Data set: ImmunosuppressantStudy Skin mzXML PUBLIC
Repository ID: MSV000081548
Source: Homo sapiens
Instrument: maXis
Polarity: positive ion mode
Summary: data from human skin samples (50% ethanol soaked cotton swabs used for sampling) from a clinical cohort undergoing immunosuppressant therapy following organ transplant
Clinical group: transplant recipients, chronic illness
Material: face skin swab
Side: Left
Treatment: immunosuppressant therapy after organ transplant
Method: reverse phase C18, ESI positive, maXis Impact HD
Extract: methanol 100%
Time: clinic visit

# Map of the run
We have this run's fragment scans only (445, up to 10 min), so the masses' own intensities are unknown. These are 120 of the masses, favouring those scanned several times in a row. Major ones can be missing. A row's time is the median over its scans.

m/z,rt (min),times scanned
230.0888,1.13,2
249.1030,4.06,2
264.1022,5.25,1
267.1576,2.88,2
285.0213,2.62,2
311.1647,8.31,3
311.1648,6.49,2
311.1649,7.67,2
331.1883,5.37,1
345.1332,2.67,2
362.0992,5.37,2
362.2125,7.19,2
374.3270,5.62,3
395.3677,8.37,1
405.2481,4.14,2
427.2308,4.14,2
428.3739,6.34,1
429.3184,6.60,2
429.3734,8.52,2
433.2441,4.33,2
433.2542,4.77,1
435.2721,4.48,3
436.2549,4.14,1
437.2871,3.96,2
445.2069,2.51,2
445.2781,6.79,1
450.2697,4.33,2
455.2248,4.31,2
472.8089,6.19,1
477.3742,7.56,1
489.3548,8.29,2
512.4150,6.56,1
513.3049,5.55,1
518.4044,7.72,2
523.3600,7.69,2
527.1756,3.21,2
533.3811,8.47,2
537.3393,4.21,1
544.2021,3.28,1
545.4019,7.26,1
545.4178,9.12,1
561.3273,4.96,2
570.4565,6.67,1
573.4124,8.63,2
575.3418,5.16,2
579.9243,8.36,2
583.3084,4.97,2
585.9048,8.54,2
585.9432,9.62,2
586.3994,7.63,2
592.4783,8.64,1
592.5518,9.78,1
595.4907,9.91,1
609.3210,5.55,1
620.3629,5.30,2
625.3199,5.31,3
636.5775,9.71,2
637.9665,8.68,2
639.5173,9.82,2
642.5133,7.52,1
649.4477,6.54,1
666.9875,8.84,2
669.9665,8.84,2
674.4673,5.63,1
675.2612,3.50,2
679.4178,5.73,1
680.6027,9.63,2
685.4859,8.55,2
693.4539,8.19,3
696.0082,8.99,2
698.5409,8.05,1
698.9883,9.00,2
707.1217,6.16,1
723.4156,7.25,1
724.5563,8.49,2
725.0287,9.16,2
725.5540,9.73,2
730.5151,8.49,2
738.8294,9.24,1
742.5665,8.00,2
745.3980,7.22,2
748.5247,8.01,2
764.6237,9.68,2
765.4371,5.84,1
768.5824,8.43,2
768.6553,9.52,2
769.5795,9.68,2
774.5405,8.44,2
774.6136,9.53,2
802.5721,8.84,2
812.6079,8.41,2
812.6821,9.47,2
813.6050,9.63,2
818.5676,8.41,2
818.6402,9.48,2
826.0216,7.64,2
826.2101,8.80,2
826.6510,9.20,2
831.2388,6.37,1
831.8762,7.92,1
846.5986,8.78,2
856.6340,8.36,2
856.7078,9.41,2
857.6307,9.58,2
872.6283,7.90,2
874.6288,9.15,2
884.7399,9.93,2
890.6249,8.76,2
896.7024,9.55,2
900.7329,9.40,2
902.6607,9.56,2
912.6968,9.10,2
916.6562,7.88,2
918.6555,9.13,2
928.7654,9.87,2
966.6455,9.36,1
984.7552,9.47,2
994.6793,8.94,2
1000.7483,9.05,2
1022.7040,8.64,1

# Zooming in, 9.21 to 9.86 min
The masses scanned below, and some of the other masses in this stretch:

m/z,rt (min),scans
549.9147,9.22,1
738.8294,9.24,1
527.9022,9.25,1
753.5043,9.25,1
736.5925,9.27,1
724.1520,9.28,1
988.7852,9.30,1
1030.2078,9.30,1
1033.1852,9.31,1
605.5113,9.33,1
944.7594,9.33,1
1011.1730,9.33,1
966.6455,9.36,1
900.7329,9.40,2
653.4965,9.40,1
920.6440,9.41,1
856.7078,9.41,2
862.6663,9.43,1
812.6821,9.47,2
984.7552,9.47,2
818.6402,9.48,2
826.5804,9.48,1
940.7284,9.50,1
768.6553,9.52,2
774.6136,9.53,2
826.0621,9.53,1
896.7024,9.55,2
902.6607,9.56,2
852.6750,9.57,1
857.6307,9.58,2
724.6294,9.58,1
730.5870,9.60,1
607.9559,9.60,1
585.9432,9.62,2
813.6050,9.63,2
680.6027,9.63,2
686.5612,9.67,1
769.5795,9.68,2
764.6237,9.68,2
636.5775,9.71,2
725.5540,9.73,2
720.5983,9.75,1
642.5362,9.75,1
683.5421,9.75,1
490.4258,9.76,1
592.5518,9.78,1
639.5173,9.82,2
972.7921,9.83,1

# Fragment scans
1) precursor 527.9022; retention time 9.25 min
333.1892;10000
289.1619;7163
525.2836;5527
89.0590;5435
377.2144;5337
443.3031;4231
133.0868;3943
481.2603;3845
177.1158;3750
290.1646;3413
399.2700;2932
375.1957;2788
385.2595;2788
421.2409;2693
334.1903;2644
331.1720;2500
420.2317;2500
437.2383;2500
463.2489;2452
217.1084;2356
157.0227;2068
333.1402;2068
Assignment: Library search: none. No formula scored well. By mass alone: 133.0868 C6H13O3+, 89.0590 C4H9O2+. Commonly read as 133.0868 (polyethylene glycol unit), 89.0590 (polyethylene glycol unit), though other structures fit.

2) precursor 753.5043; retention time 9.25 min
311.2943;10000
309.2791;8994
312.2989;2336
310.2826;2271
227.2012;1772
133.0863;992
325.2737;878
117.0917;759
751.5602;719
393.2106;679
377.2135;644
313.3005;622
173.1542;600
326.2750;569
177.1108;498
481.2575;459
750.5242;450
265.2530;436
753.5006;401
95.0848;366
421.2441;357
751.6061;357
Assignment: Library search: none. No formula scored well. By mass alone: 173.1542 C10H21O2+, 133.0863 C6H13O3+, 117.0917 C6H13O2+.

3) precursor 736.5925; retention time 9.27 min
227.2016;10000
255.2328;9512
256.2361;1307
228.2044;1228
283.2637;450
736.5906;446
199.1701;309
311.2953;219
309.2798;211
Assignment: C40H82NO10+; most likely C40H78O10 as [M+NH4]+. No structure assigned. This scan alone may not settle the call.
Structure candidates for C40H78O10 [M+NH4]+, most likely first: CCCCCCCCCCCCCC(=O)OCCOCCOCCOCCOCCOCCOCCOC(=O)CCCCCCCCCCC (in silico) (0.15); none of these (0.85)
Annotated peaks: 227.2016: C14H27O2+; 255.2328: C16H31O2+; 283.2637: C18H35O2+; 736.5906: precursor

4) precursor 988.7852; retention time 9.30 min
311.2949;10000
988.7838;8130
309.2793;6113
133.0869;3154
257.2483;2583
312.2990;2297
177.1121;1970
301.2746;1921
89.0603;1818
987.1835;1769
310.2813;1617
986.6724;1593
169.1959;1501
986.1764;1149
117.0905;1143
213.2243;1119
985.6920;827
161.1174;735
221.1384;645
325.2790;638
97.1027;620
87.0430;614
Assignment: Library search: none. No formula scored well. By mass alone: 169.1959 C12H25+, 133.0869 C6H13O3+, 89.0603 C4H9O2+. Commonly read as 133.0869 (polyethylene glycol unit), 89.0603 (polyethylene glycol unit), though other structures fit.

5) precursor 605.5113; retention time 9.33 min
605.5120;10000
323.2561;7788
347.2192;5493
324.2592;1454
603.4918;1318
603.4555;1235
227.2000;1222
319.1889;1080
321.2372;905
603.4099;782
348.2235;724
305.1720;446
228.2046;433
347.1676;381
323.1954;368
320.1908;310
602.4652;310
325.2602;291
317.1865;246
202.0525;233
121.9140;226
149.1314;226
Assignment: Tentative composition C36H70NaO5+. This ion alone may not settle the call.

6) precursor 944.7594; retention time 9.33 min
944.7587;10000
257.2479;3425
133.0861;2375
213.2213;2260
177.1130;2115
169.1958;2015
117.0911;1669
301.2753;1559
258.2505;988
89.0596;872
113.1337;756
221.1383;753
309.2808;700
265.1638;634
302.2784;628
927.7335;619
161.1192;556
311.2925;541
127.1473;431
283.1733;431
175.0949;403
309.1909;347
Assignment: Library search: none. No formula scored well. Precursor loses NH3 to 927.7335. By mass alone: 169.1958 C12H25+, 127.1473 C9H19+, 89.0596 C4H9O2+. Commonly read as 89.0596 (polyethylene glycol unit), though other structures fit.

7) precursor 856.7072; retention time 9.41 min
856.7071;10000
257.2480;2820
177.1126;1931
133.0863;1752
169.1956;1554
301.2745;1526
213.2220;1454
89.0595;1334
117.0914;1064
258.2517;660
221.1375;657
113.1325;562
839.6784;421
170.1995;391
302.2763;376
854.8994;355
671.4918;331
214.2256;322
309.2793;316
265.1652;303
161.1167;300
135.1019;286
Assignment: C46H98NO12+; most likely C46H94O12 as [M+NH4]+. No structure assigned.
Annotated peaks: 113.1325: C8H17+; 117.0914: C6H13O2+; 135.1019: C6H15O3+; 161.1167: C8H17O3+; 169.1956: C12H25+; 213.2220: C14H29O+; 257.2480: C16H33O2+; 265.1652: C12H25O6+; 301.2745: C18H37O3+; 309.2793: C20H37O2+; 671.4918: C34H71O12+; 839.6784: C46H95O12+ (loss of NH3); 856.7071: precursor

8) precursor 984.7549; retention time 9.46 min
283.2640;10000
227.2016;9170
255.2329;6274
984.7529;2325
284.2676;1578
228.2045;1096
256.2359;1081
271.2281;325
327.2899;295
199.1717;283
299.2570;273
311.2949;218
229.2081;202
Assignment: Tentatively CCCCCCCCCCCCCCCC(=O)OCCOCCOCCOCCOCCOCCOCCOCCOCCOCCOCCOCCOC(=O)CCCCCCCCCCC or a related isomer (C52H102O15, [M+NH4]+).
Annotated peaks: 227.2016: C14H27O2+; 255.2329: C16H31O2+; 283.2640: C18H35O2+; 984.7529: precursor

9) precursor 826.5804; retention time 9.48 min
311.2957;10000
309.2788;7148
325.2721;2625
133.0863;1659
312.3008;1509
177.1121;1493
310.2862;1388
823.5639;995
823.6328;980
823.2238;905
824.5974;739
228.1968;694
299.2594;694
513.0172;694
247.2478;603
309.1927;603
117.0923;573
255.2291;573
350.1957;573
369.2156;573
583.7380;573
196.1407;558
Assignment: A weak lead: PI O-33:1, C42H81O12P, [M+NH4]+.
Annotated peaks: 228.1968: C13H26NO2+; 299.2594: C18H35O3+; 309.1927: C14H29O7+; 309.2788: C20H37O2+; 311.2957: C20H39O2+; 325.2721: C20H37O3+; 350.1957: C19H28NO5+

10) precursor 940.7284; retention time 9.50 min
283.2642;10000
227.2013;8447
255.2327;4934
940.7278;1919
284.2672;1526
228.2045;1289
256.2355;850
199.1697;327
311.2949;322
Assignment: Tentatively CCCCCCCCCCCCCCCC(=O)OCCOCCOCCOCCOCCOCCOCCOCCOCCOCCOCCOC(=O)CCCCCCCCCCC or a related isomer (C50H98O14, [M+NH4]+). Class: Glycerolipids.
Annotated peaks: 227.2013: C14H27O2+; 255.2327: C16H31O2+; 283.2642: C18H35O2+; 940.7278: precursor

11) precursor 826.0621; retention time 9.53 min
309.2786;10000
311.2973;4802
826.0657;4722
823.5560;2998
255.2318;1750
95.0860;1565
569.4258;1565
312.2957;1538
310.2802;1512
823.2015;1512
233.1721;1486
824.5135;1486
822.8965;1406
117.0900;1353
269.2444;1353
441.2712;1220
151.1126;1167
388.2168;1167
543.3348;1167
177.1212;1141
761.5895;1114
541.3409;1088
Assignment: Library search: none. No formula scored well. By mass alone: 151.1126 C10H15O+, 95.0860 C7H11+.

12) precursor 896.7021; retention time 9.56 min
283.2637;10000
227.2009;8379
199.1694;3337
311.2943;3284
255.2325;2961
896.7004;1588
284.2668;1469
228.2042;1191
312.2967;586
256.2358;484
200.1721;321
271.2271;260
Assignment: Tentatively CCCCCCCCCCCCCCCC(=O)OCCOCCOCCOCCOCCOCCOCCOCCOCCOCCOC(=O)CCCCCCCCCCC or a related isomer (C48H94O13, [M+NH4]+). Class: Glycerolipids.
Structure candidates for C48H94O13 [M+NH4]+, most likely first: CCCCCCCCCCCCCCCC(=O)OCCOCCOCCOCCOCCOCCOCCOCCOCCOCCOC(=O)CCCCCCCCCCC (0.33); CCCCCCCCCCCCCCCCCC(=O)OCCOCCOCCOCCOCCOCCOCCOCCOCCOCCOC(=O)CCCCCCCCC (0.29); none of these (0.38)
Annotated peaks: 199.1694: C12H23O2+; 227.2009: C14H27O2+; 255.2325: C16H31O2+; 283.2637: C18H35O2+; 311.2943: C20H39O2+; 896.7004: precursor

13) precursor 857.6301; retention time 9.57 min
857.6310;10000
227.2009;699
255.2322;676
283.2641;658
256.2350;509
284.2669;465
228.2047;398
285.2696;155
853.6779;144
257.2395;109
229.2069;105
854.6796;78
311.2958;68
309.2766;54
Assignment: Tentatively CCCCCCCCCCCCCCCC(=O)OCCOCCOCCOCCOCCOCCOCCOCCOCCOC(=O)CCCCCCCCCCC or a related isomer (C46H90O12, [M+Na]+).
Annotated peaks: 227.2009: C14H27O2+; 255.2322: C16H31O2+; 283.2641: C18H35O2+; 309.2766: C18H38NaO2+; 311.2958: C20H39O2+; 857.6310: precursor

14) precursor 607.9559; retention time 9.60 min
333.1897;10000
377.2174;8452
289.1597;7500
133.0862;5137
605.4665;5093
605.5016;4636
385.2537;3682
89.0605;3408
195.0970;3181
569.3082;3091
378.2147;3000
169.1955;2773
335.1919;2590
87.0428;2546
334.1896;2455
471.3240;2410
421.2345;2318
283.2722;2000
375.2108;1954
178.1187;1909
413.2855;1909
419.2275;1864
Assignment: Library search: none. No formula scored well. By mass alone: 169.1955 C12H25+, 89.0605 C4H9O2+. Commonly read as 89.0605 (polyethylene glycol unit), though other structures fit.

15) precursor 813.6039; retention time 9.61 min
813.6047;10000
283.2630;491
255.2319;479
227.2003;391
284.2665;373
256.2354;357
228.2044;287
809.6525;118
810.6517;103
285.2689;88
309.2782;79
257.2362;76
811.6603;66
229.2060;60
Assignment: Composition C44H86NaO11+; not identified further. This ion alone may not settle the call.

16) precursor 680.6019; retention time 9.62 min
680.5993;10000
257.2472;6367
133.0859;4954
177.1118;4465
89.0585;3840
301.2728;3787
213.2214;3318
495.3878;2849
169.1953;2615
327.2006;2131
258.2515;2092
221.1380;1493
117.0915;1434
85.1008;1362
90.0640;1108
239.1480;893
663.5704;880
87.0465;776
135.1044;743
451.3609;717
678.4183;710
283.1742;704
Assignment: Tentatively CCCCCCCCCCCCOCCOCCOCCOCCOCCOCCOCCOCCCCCCCCCCCC or a related isomer (C38H78O8, [M+NH4]+).
Annotated peaks: 85.1008: C6H13+; 117.0915: C6H13O2+; 169.1953: C12H25+; 213.2214: C14H29O+; 239.1480: C10H23O6+; 257.2472: C16H33O2+; 283.1742: C12H27O7+; 301.2728: C18H37O3+; 327.2006: C14H31O8+; 451.3609: C24H51O7+; 495.3878: C26H55O8+; 680.5993: precursor

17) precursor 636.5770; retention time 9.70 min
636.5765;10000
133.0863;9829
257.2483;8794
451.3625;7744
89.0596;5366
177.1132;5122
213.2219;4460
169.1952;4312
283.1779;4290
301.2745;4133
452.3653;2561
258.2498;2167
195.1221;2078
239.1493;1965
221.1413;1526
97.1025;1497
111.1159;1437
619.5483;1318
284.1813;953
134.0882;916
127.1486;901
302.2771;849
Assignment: Tentatively CCCCCCCCCCCCOCCOCCOCCOCCOCCOCCOCCCCCCCCCCCC or a related isomer (C36H74O7, [M+NH4]+). Class: Organooxygen compounds.
Structure candidates for C36H74O7 [M+NH4]+, most likely first: CCCCCCCCCCCCOCCOCCOCCOCCOCCOCCOCCCCCCCCCCCC (0.41); none of these (0.59)
Annotated peaks: 111.1159: C8H15+; 127.1486: C9H19+; 169.1952: C12H25+; 195.1221: C8H19O5+; 213.2219: C14H29O+; 239.1493: C10H23O6+; 257.2483: C16H33O2+; 301.2745: C18H37O3+; 451.3625: C24H51O7+; 619.5483: C36H75O7+ (loss of NH3); 636.5765: precursor

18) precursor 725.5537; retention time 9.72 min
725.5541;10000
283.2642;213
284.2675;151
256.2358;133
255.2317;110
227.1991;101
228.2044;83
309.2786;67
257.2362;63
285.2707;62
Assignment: Tentatively CCCCCCCCCCCCCCCC(=O)OCCOCCOCCOCCOCCOCCOC(=O)CCCCCCCCCCC or a related isomer (C40H78O9, [M+Na]+).

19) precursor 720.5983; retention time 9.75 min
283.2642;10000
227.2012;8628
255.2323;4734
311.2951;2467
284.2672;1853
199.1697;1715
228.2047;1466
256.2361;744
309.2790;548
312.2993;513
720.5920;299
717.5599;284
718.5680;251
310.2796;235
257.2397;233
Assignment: Appears at about the same time as scan 18, and the two masses fit one molecule, C40H78O9, as [M+Na]+ there and [M+NH4]+ here. Likely CCCCCCCCCCCCCCCC(=O)OCCOCCOCCOCCOCCOCCOC(=O)CCCCCCCCCCC or a close isomer (C40H78O9, [M+NH4]+).
Annotated peaks: 199.1697: C12H23O2+; 227.2012: C14H27O2+; 255.2323: C16H31O2+; 283.2642: C18H35O2+; 309.2790: C20H37O2+; 311.2951: C20H39O2+; 720.5920: precursor

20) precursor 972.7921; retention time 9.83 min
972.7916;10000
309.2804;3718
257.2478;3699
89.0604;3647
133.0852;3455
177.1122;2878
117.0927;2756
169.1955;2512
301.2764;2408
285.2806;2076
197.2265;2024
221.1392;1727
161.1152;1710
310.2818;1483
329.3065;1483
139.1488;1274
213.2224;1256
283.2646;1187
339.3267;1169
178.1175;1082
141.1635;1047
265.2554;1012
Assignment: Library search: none. No formula scored well. By mass alone: 169.1955 C12H25+, 141.1635 C10H21+, 139.1488 C10H19+, 89.0604 C4H9O2+. Commonly read as 89.0604 (polyethylene glycol unit), though other structures fit.

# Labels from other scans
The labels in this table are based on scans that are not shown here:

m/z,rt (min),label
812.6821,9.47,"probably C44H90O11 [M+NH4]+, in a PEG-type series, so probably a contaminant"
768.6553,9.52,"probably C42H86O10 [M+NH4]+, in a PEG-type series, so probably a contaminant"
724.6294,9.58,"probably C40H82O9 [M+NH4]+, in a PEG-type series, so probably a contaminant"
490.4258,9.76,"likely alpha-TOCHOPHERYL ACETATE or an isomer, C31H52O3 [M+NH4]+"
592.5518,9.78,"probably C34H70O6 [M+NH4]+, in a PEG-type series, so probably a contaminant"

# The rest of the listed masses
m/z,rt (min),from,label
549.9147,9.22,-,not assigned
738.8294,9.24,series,"likely an ethoxylated polymer, in a series with steps of C2H4O"
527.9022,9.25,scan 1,not assigned
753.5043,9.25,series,"likely an ethoxylated polymer, in a series with steps of C2H4O"
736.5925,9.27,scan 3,probably C40H78O10 [M+NH4]+
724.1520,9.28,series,"likely an ethoxylated polymer, in a series with steps of C2H4O"
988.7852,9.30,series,"likely an ethoxylated polymer, in a series with steps of C2H4O"
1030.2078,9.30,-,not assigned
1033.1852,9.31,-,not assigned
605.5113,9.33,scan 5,tentatively C36H70NaO5+
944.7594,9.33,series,"likely an ethoxylated polymer, in a series with steps of C2H4O"
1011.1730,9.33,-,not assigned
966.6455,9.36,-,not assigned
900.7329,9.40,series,"likely an ethoxylated polymer, in a series with steps of C2H4O"
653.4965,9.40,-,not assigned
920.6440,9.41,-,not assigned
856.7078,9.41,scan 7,"probably C46H94O12 [M+NH4]+, in a PEG-type series, so probably a contaminant"
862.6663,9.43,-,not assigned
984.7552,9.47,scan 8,"tentatively CCCCCCCCCCCCCCCC(=O)OCCOCCOCCOCCOCCOCCOCCOCCOCCOCCOCCOCCOC(=O)CCCCCCCCCCC or an isomer, C52H102O15 [M+NH4]+, usually a lab contaminant"
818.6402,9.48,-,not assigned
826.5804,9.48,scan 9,"tentatively PI O-33:1, C42H81O12P [M+NH4]+"
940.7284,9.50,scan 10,"tentatively CCCCCCCCCCCCCCCC(=O)OCCOCCOCCOCCOCCOCCOCCOCCOCCOCCOCCOC(=O)CCCCCCCCCCC or an isomer, C50H98O14 [M+NH4]+, usually a lab contaminant"
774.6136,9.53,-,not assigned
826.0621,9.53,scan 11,not assigned
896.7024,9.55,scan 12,"tentatively CCCCCCCCCCCCCCCC(=O)OCCOCCOCCOCCOCCOCCOCCOCCOCCOCCOC(=O)CCCCCCCCCCC or an isomer, C48H94O13 [M+NH4]+, usually a lab contaminant"
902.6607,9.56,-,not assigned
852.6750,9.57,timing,"probably [M+NH4]+ of the molecule that gives 857.6307 (C46H90O12), usually a lab contaminant"
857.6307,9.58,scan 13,"tentatively CCCCCCCCCCCCCCCC(=O)OCCOCCOCCOCCOCCOCCOCCOCCOCCOC(=O)CCCCCCCCCCC or an isomer, C46H90O12 [M+Na]+, usually a lab contaminant"
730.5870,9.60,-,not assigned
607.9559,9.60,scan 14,not assigned
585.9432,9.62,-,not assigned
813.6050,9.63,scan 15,probably C44H86NaO11+
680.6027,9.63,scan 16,"tentatively CCCCCCCCCCCCOCCOCCOCCOCCOCCOCCOCCOCCCCCCCCCCCC or an isomer, C38H78O8 [M+NH4]+, usually a lab contaminant"
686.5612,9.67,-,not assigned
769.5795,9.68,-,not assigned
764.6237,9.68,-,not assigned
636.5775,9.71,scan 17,"tentatively CCCCCCCCCCCCOCCOCCOCCOCCOCCOCCOCCCCCCCCCCCC or an isomer, C36H74O7 [M+NH4]+, usually a lab contaminant"
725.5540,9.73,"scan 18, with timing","probably [M+Na]+ of the molecule that gives 720.5983 (C40H78O9), usually a lab contaminant"
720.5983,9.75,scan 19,"likely CCCCCCCCCCCCCCCC(=O)OCCOCCOCCOCCOCCOCCOC(=O)CCCCCCCCCCC or an isomer, C40H78O9 [M+NH4]+, usually a lab contaminant"
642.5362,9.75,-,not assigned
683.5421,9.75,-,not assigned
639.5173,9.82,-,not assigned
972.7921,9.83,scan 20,not assigned

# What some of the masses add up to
- At 9.58 min, 2 masses probably come from one molecule, tentatively CCCCCCCCCCCCCCCC(=O)OCCOCCOCCOCCOCCOCCOCCOCCOCCOC(=O)CCCCCCCCCCC or an isomer (C46H90O12), usually a lab contaminant: 857.6307 [M+Na]+ and 852.6750 [M+NH4]+.
- At 9.75 min, 2 masses probably come from one molecule, likely CCCCCCCCCCCCCCCC(=O)OCCOCCOCCOCCOCCOCCOC(=O)CCCCCCCCCCC or an isomer (C40H78O9), usually a lab contaminant: 720.5983 [M+NH4]+ and 725.5540 [M+Na]+.